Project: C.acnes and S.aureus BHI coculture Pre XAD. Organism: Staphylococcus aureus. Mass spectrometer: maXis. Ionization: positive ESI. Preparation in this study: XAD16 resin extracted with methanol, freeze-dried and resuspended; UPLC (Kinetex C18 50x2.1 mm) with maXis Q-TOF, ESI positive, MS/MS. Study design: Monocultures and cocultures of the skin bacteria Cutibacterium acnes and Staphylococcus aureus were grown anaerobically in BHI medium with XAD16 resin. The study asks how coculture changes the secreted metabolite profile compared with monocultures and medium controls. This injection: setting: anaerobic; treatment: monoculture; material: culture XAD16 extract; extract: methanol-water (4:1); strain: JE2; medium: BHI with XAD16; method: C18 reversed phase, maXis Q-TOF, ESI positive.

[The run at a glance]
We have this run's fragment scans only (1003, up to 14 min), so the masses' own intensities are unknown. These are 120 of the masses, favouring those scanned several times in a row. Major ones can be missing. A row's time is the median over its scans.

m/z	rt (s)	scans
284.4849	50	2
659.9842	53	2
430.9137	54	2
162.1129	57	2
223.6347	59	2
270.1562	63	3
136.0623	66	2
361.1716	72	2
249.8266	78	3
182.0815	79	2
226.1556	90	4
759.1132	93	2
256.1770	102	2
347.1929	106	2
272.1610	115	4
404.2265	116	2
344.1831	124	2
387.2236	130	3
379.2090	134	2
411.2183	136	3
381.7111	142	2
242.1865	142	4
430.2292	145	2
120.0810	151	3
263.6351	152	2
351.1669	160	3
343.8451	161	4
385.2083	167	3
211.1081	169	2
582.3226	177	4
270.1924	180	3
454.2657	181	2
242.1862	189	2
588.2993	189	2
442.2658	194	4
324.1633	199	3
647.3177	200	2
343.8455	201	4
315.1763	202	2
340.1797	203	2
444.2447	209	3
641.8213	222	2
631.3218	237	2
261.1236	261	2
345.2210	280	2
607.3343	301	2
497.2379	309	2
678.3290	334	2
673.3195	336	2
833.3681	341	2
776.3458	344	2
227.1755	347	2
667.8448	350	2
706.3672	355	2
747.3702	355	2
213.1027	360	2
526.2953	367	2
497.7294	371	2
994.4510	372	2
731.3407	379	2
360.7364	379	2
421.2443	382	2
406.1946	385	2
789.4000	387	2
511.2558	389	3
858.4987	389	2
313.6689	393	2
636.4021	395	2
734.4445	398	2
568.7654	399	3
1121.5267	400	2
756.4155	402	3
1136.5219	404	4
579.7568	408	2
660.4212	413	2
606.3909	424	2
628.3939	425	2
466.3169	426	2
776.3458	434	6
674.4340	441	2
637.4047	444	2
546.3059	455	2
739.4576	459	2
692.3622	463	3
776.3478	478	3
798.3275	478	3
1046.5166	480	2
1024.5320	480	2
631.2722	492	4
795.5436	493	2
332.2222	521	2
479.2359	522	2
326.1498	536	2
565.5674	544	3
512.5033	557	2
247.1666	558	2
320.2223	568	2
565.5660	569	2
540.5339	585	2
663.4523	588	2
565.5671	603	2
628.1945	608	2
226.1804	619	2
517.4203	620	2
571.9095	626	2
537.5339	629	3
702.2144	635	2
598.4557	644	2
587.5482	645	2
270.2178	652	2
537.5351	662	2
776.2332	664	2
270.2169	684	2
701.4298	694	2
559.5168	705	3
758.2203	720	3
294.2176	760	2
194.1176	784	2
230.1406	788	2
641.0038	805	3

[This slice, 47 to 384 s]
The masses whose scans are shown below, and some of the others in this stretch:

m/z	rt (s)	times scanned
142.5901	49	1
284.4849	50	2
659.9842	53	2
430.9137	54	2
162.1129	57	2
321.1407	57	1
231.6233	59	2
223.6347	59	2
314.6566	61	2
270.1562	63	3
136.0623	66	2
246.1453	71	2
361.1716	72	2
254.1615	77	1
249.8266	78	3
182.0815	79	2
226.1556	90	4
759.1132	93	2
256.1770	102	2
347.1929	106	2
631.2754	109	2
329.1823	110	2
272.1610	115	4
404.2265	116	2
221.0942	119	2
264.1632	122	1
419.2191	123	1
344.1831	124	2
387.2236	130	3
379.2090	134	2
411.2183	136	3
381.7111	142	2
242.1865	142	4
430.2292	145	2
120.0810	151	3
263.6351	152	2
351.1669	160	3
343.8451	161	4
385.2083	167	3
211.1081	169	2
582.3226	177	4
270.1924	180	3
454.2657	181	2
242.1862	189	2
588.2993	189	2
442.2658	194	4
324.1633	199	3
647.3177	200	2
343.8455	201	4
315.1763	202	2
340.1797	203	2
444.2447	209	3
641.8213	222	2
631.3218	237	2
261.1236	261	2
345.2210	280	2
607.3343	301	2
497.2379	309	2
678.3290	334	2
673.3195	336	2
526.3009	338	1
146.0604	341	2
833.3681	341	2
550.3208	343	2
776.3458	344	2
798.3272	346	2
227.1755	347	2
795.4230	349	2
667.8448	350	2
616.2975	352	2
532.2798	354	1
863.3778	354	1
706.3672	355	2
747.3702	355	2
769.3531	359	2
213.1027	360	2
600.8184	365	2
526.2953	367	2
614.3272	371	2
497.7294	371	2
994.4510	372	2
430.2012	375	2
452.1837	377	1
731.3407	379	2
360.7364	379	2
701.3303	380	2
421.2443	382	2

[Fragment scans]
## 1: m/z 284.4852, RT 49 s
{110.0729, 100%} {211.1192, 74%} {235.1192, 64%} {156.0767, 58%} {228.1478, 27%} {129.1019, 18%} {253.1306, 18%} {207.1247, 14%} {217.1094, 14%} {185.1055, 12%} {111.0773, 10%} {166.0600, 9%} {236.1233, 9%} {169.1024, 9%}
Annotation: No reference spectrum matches. No confident formula.

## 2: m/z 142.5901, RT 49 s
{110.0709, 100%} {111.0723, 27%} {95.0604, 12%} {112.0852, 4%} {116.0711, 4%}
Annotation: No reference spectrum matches. No confident formula.

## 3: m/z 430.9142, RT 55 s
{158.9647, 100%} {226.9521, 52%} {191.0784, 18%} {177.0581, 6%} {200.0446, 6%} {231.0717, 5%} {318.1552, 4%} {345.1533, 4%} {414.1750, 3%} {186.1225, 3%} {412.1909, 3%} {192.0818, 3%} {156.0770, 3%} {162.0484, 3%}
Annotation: Likely salt cluster ion. (p = 0.95)

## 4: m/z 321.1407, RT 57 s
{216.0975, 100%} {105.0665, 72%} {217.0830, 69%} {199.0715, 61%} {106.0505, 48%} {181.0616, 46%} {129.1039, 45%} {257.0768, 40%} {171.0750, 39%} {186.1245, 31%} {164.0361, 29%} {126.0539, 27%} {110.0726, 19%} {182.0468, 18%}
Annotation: [M+H]+ of C11H20N4O7; a weak lead is Ser-Gln-Ser, NC(=O)CCC(NC(=O)C(N)CO)C(=O)NC(CO)C(=O)O or something close to it. (p = 0.50).
Peak assignments:
- m/z 105.0665 C3H9N2O2+
- m/z 106.0505 C3H8NO3+
- m/z 126.0539 C4H6N4O+•
- m/z 181.0616 C8H9N2O3+
- m/z 186.1245 C8H16N3O2+
- m/z 199.0715 C8H11N2O4+
- m/z 216.0975 C8H14N3O4+
- m/z 217.0830 C8H13N2O5+
- m/z 257.0768 C10H13N2O6+
Structure candidates for C11H20N4O7 [M+H]+, most likely first:
- Ser-Gln-Ser, NC(=O)CCC(NC(=O)C(N)CO)C(=O)NC(CO)C(=O)O: 35%
- not listed: 65%

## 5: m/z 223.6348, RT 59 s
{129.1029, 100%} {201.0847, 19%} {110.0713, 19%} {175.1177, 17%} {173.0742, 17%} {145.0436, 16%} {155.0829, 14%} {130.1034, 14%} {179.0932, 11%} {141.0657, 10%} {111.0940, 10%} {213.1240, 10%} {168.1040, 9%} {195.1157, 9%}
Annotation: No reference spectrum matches. No confident formula.

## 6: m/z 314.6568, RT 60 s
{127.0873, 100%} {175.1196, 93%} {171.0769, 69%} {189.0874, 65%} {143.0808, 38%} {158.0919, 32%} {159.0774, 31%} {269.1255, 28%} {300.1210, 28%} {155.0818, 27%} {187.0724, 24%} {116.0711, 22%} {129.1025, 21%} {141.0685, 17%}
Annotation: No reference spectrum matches. No confident formula.

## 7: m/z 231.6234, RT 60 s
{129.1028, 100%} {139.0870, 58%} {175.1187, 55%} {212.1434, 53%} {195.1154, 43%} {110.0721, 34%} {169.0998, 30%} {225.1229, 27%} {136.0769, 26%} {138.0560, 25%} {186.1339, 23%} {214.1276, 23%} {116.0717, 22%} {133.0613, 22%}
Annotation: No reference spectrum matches. No confident formula.

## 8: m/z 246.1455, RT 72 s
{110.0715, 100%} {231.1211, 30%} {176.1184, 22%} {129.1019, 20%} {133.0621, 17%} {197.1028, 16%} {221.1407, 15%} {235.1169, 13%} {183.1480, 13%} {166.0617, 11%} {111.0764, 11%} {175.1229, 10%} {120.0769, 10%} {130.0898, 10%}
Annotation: Likely formula C10H19N3O4 ([M+H]+, ion C10H20N3O4+). (p = 0.87).
Peak assignments:
- m/z 110.0715 C5H8N3+
- m/z 120.0769 C3H10N3O2+
- m/z 129.1019 C6H13N2O+
- m/z 133.0621 C4H9N2O3+
- m/z 166.0617 C7H8N3O2+

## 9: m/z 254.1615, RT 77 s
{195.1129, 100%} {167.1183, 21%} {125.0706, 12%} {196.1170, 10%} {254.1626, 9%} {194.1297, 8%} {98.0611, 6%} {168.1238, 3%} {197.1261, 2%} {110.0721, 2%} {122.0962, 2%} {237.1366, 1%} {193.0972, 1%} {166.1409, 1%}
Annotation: [M+H]+ of C11H19N5O2; a weak lead is Verpacamide A, NC(N)=NCCCC1NC(=O)C2CCCN2C1=O or something close to it. (p = 0.59).
Peak assignments:
- m/z 98.0611 C5H8NO+
- m/z 125.0706 C6H9N2O+
- m/z 167.1183 C9H15N2O+
- m/z 194.1297 C10H16N3O+
- m/z 195.1129 C10H15N2O2+
- m/z 254.1626 C11H20N5O2+ precursor

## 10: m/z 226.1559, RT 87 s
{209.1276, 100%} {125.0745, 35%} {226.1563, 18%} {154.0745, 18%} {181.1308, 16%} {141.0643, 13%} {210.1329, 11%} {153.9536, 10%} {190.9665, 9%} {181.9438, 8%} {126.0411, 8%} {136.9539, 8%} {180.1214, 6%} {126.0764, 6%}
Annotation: Likely formula C11H19N3O2 ([M+H]+, ion C11H20N3O2+). A better scan would help confirm this. (p = 0.83).
Peak assignments:
- m/z 154.0745 C7H10N2O2+•
- m/z 209.1276 C11H17N2O2+
- m/z 226.1563 C11H20N3O2+ precursor
Structure candidates for C11H19N3O2 [M+H]+, most likely first:
- NCCCCC1NC(=O)C2CCCN2C1=O: 35%
- not listed: 65%

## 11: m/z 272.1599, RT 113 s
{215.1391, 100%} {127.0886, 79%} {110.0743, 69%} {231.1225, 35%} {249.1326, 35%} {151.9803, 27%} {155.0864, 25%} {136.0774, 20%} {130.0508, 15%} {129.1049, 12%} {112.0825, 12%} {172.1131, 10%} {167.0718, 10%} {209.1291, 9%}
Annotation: The ion is C12H22N3O4+. A better scan would help confirm this. Much of the strong signal is not assigned to this ion.

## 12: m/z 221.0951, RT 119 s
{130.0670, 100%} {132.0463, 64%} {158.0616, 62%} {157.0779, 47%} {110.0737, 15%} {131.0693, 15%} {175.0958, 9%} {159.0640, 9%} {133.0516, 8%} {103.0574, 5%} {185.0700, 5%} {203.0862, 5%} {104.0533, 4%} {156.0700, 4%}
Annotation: Best ion formula, uncertain: C8H17N2O3S+. This spectrum alone may not be enough to confirm it.

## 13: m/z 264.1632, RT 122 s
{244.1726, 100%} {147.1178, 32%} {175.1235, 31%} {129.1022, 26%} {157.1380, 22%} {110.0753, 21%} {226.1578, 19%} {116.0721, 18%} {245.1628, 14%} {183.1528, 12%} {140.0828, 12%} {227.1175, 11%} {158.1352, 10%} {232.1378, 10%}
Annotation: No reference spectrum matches. No confident formula. Precursor loses CH4O to 232.1378.

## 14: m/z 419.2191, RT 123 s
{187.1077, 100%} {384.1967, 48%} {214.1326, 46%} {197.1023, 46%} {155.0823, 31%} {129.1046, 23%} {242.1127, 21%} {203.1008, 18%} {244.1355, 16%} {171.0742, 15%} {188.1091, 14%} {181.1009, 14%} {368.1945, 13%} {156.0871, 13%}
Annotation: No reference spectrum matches. No confident formula.

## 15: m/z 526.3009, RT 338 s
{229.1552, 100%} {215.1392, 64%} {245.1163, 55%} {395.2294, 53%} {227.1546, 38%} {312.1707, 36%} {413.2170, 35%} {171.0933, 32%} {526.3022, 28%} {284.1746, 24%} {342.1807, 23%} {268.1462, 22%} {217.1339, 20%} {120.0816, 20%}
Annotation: Best ion formula, uncertain: C23H40N7O7+. This spectrum alone may not be enough to confirm it. (p = 0.58).
Peak assignments:
- m/z 120.0816 C8H10N+
- m/z 215.1392 C10H19N2O3+
- m/z 217.1339 C13H17N2O+
- m/z 227.1546 C15H19N2+
- m/z 229.1552 C11H21N2O3+
- m/z 342.1807 C16H26N2O6+•
- m/z 395.2294 C19H31N4O5+
- m/z 526.3022 C23H40N7O7+ precursor

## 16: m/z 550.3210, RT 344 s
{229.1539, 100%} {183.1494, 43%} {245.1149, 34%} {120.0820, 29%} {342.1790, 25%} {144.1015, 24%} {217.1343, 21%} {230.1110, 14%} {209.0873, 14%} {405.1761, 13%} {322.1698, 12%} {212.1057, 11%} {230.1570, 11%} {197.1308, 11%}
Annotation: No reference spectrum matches. No confident formula. Low-mass fragments fit 120.0820 C8H10N+.

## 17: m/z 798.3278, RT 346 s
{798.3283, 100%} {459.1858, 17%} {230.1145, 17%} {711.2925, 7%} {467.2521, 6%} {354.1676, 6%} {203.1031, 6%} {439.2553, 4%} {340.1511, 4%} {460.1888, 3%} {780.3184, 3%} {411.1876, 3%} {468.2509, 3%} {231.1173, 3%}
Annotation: Best ion formula, uncertain: C35H49N7NaO13+. (p = 0.51).
Peak assignments:
- m/z 780.3184 C35H47N7NaO12+
- m/z 798.3283 C35H49N7NaO13+ precursor

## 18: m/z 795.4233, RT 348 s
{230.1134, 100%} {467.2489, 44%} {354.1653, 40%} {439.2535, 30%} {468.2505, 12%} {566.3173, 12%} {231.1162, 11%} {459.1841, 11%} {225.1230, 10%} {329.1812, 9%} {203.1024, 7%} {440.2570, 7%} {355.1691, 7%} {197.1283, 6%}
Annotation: Likely formula C36H58N8O12 ([M+H]+, ion C36H59N8O12+). (p = 0.79).
Peak assignments:
- m/z 197.1283 C10H17N2O2+
- m/z 203.1024 C8H15N2O4+
- m/z 225.1230 C11H17N2O3+
- m/z 230.1134 C9H16N3O4+
Structure candidates for C36H58N8O12 [M+H]+, most likely first:
- CCC(C)C(NC(=O)C(CCC(=O)O)NC(=O)C(CC(C)C)NC(=O)C1CCC(=O)N1)C(=O)NC(C(=O)N1CCCC1C(=O)NC(CC(N)=O)C(=O)O)C(C)C (in silico): 8%
- CCC(C)C(NC(=O)C1CCC(=O)N1)C(=O)NC(CCC(=O)O)C(=O)NC(C(=O)NC(C(=O)N1CCCC1C(=O)NC(CC(N)=O)C(=O)O)C(C)C)C(C)CC (in silico): 3%
- not listed: 89%

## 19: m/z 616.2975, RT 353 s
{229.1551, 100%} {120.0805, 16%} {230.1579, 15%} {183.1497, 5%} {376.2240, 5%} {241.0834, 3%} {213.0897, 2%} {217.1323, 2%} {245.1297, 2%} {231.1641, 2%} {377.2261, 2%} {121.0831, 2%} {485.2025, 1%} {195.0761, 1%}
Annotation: Likely formula C30H41N5O9 ([M+H]+, ion C30H42N5O9+). (p = 0.82).
Peak assignments:
- m/z 120.0805 C8H10N+
- m/z 183.1497 C10H19N2O+
- m/z 229.1551 C11H21N2O3+
- m/z 376.2240 C20H30N3O4+
Structure candidates for C30H41N5O9 [M+H]+, most likely first:
- CCC(C)C(NC(=O)C1CCCN1C(=O)C(Cc1ccccc1)NC(=O)C(CCC(=O)O)NC(=O)C1CCC(=O)N1)C(=O)O (in silico): 7%
- CC(C)CC(NC(=O)C1CCCN1C(=O)C(Cc1ccccc1)NC(=O)C(CCC(=O)O)NC(=O)C1CCC(=O)N1)C(=O)O (in silico): 4%
- not listed: 89%

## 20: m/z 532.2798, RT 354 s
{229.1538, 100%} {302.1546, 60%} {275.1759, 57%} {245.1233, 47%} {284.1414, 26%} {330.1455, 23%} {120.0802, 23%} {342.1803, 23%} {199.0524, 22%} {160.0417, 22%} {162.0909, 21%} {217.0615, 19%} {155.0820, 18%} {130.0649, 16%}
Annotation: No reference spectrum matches. No confident formula. Low-mass fragments fit 130.0649 C9H8N+.

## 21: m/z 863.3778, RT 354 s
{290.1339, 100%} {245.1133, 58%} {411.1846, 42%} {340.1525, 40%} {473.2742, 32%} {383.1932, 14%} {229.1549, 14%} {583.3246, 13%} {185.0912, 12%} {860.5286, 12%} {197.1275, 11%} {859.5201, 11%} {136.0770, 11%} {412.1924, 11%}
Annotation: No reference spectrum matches. No confident formula. Low-mass fragments fit 136.0770 C8H10NO+.

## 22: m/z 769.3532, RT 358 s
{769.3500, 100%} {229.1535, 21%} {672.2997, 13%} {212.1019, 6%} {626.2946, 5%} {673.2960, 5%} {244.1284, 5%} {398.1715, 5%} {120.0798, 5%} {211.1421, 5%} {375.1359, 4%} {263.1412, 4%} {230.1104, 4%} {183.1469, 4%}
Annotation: Likely formula C39H50N6O9 ([M+Na]+, ion C39H50N6NaO9+). Another ion of the same compound would help confirm this. (p = 0.78).
Peak assignments:
- m/z 183.1469 C8H20N2NaO+
- m/z 211.1421 C9H20N2NaO2+
- m/z 229.1535 C9H22N2NaO3+
- m/z 769.3500 C39H50N6NaO9+ precursor

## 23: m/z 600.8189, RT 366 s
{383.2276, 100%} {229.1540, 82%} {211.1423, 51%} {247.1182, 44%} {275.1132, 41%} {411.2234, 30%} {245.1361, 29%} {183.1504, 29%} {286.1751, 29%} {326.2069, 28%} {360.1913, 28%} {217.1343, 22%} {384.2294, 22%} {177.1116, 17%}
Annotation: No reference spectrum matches. No confident formula.

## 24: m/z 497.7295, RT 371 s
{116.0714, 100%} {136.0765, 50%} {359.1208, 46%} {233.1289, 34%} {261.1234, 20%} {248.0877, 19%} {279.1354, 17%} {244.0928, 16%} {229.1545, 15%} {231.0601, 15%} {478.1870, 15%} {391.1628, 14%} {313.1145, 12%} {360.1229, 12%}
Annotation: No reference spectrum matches. No confident formula. Low-mass fragments fit 136.0765 C8H10NO+, 116.0714 C5H10NO2+.

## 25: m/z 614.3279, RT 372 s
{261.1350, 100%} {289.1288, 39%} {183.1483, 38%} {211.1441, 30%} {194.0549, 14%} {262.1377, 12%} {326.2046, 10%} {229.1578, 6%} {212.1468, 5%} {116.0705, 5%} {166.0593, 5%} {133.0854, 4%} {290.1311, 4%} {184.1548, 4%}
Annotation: Best ion formula, uncertain: C30H44N7O7+. (p = 0.57).
Peak assignments:
- m/z 116.0705 C5H10NO2+
- m/z 211.1441 C11H19N2O2+
- m/z 326.2046 C11H28N5O6+

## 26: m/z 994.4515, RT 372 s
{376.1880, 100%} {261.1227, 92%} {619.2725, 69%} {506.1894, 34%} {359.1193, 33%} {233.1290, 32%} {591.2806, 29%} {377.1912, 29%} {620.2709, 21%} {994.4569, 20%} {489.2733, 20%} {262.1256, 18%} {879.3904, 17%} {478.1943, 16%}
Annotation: Best ion formula, uncertain: C47H64N9O15+. (p = 0.61).
Peak assignments:
- m/z 233.1290 C13H17N2O2+
- m/z 994.4569 C47H64N9O15+ precursor

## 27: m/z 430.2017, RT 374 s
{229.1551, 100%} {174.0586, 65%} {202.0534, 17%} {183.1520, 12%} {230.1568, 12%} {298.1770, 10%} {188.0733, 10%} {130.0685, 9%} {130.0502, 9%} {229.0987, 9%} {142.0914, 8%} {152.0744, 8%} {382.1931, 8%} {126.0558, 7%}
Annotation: Best ion formula, uncertain: C19H32N3O6S+. (p = 0.72). Likely class: Carboxylic acids and derivatives. A better scan would help confirm this.
Peak assignments:
- m/z 126.0558 C6H8NO2+
- m/z 130.0502 C5H8NO3+
- m/z 130.0685 C6H12NS+
- m/z 152.0744 C5H14NO2S+
- m/z 174.0586 C7H12NO2S+
- m/z 188.0733 C8H14NO2S+
- m/z 202.0534 C8H12NO3S+
- m/z 229.0987 C13H13N2O2+
- m/z 229.1551 C11H21N2O3+
- m/z 298.1770 C14H24N3O4+

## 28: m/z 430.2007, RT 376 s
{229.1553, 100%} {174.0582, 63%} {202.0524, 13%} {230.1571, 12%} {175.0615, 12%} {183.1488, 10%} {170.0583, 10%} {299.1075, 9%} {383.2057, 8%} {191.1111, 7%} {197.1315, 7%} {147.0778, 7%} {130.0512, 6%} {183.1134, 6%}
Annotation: Best ion formula, uncertain: C19H32N3O6S+. (p = 0.74).
Peak assignments:
- m/z 130.0512 C5H8NO3+
- m/z 170.0583 C8H10O4+•
- m/z 174.0582 C7H12NO2S+
- m/z 183.1134 C9H15N2O2+
- m/z 183.1488 C10H19N2O+
- m/z 191.1111 C9H19O2S+
- m/z 229.1553 C11H21N2O3+
- m/z 299.1075 C13H19N2O4S+

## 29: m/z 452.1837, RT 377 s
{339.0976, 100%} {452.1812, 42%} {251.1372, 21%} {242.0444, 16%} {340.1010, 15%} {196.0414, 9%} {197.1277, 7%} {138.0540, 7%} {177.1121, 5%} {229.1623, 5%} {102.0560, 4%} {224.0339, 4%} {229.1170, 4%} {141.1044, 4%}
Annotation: Likely formula C19H31N3O6S ([M+Na]+, ion C19H31N3NaO6S+). (p = 0.87). Likely class: Carboxylic acids and derivatives. A better scan would help confirm this.
Peak assignments:
- m/z 102.0560 C4H8NO2+
- m/z 177.1121 C8H17O4+
- m/z 196.0414 C7H11NNaO2S+
- m/z 229.1170 C8H18N2NaO4+
- m/z 229.1623 C13H25OS+
- m/z 251.1372 C11H20N2NaO3+
- m/z 339.0976 C13H20N2NaO5S+
- m/z 452.1812 C19H31N3NaO6S+ precursor

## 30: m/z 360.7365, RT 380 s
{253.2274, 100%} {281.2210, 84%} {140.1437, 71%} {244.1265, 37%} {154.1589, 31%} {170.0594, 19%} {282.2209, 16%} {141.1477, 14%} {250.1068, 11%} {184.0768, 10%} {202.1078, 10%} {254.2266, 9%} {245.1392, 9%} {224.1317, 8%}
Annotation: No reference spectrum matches. No confident formula. Low-mass fragments fit 154.1589 C10H20N+, 140.1437 C9H18N+.

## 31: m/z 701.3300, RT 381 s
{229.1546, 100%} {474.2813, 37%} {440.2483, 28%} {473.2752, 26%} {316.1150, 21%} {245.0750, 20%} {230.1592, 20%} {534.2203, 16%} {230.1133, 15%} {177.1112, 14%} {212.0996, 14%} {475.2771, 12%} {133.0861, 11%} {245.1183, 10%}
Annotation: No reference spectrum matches. Formula candidates: C40H44F3N4O4+ 0.51. Top candidate: [M+H]+ of C40H43F3N4O4. If C40H44F3N4O4+: assigned product ions: 230.1133 C9H16N3O4+, 229.1546 C11H21N2O3+.

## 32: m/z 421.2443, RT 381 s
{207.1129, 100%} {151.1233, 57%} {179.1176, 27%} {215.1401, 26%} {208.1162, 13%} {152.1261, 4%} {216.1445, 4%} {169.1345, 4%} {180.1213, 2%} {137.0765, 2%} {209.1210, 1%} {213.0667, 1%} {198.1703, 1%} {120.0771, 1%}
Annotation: Likely formula C21H32N4O5 ([M+H]+, ion C21H33N4O5+). (p = 0.83).
Peak assignments:
- m/z 151.1233 C9H15N2+
- m/z 179.1176 C10H15N2O+
- m/z 207.1129 C11H15N2O2+
- m/z 215.1401 C10H19N2O3+

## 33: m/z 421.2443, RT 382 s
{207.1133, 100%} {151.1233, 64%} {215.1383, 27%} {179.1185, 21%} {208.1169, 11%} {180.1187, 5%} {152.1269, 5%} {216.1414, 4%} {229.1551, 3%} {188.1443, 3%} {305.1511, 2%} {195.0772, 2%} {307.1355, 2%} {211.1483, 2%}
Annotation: Likely formula C21H32N4O5 ([M+H]+, ion C21H33N4O5+). (p = 0.81).
Peak assignments:
- m/z 151.1233 C9H15N2+
- m/z 179.1185 C10H15N2O+
- m/z 207.1133 C11H15N2O2+
- m/z 215.1383 C10H19N2O3+

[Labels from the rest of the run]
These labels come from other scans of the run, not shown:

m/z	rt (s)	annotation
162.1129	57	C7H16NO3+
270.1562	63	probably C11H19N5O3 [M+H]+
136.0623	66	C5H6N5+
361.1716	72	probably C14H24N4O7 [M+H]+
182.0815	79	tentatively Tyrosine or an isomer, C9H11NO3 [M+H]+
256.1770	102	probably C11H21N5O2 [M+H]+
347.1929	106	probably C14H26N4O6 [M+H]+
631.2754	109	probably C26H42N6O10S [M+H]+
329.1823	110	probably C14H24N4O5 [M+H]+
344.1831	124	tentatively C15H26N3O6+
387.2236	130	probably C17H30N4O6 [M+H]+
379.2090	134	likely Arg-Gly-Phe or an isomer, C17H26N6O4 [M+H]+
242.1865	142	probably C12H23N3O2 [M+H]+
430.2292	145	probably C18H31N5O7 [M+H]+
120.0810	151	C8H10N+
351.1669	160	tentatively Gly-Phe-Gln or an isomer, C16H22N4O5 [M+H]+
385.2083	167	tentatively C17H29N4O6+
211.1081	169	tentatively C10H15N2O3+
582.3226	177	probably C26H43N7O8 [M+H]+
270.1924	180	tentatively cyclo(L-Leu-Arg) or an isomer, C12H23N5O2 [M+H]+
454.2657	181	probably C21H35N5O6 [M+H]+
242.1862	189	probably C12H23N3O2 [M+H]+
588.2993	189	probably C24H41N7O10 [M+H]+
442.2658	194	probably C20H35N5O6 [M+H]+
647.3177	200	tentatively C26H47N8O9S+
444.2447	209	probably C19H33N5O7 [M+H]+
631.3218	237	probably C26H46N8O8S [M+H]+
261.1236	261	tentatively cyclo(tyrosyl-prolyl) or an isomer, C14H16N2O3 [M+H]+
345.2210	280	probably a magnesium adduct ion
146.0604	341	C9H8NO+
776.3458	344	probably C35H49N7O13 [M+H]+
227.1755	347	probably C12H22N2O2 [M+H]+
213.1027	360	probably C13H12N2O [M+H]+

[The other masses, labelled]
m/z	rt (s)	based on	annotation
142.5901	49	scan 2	unlabelled
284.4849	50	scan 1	unlabelled
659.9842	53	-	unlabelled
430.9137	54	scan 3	probably a salt cluster ion
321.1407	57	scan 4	tentatively Ser-Gln-Ser or an isomer, C11H20N4O7 [M+H]+
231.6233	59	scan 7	unlabelled
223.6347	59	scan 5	unlabelled
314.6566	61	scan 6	unlabelled
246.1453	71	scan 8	probably C10H19N3O4 [M+H]+
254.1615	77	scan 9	tentatively Verpacamide A or an isomer, C11H19N5O2 [M+H]+
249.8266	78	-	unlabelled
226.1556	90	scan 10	probably C11H19N3O2 [M+H]+
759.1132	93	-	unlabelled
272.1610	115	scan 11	probably C12H22N3O4+ (the spectrum may be mixed)
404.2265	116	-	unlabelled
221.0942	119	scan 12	tentatively C8H17N2O3S+
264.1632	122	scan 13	unlabelled
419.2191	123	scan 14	unlabelled
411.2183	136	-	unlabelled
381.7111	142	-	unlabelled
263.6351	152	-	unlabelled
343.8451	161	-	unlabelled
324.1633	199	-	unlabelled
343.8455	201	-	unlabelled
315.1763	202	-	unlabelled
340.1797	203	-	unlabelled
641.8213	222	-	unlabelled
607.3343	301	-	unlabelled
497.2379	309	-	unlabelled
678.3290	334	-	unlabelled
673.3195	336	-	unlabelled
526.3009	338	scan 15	tentatively C23H40N7O7+
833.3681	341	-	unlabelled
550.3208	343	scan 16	unlabelled
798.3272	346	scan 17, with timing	probably [M+Na]+ of the molecule that gives 776.3458 (C35H49N7O13)
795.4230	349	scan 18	probably C36H58N8O12 [M+H]+
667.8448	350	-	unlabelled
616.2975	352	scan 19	probably C30H41N5O9 [M+H]+
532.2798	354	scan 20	unlabelled
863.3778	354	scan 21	unlabelled
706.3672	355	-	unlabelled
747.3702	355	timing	probably [M+H]+ of the molecule that gives 769.3531 (C39H50N6O9)
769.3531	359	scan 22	probably C39H50N6O9 [M+Na]+
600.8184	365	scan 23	unlabelled
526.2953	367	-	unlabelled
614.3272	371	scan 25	tentatively C30H44N7O7+
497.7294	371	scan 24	unlabelled
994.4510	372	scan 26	tentatively C47H64N9O15+
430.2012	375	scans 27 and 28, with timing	probably [M+H]+ of the molecule that gives 452.1837 (C19H31N3O6S)
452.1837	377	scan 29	probably C19H31N3O6S [M+Na]+
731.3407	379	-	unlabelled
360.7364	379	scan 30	unlabelled
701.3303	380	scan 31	unlabelled
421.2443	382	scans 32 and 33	probably C21H32N4O5 [M+H]+

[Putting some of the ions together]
- At 344 s, 2 masses probably come from one molecule, C35H49N7O13: 776.3458 [M+H]+ and 798.3272 [M+Na]+.
- At 359 s, 2 masses probably come from one molecule, C39H50N6O9: 769.3531 [M+Na]+ and 747.3702 [M+H]+.
- At 377 s, 2 masses probably come from one molecule, C19H31N3O6S: 452.1837 [M+Na]+ and 430.2012 [M+H]+.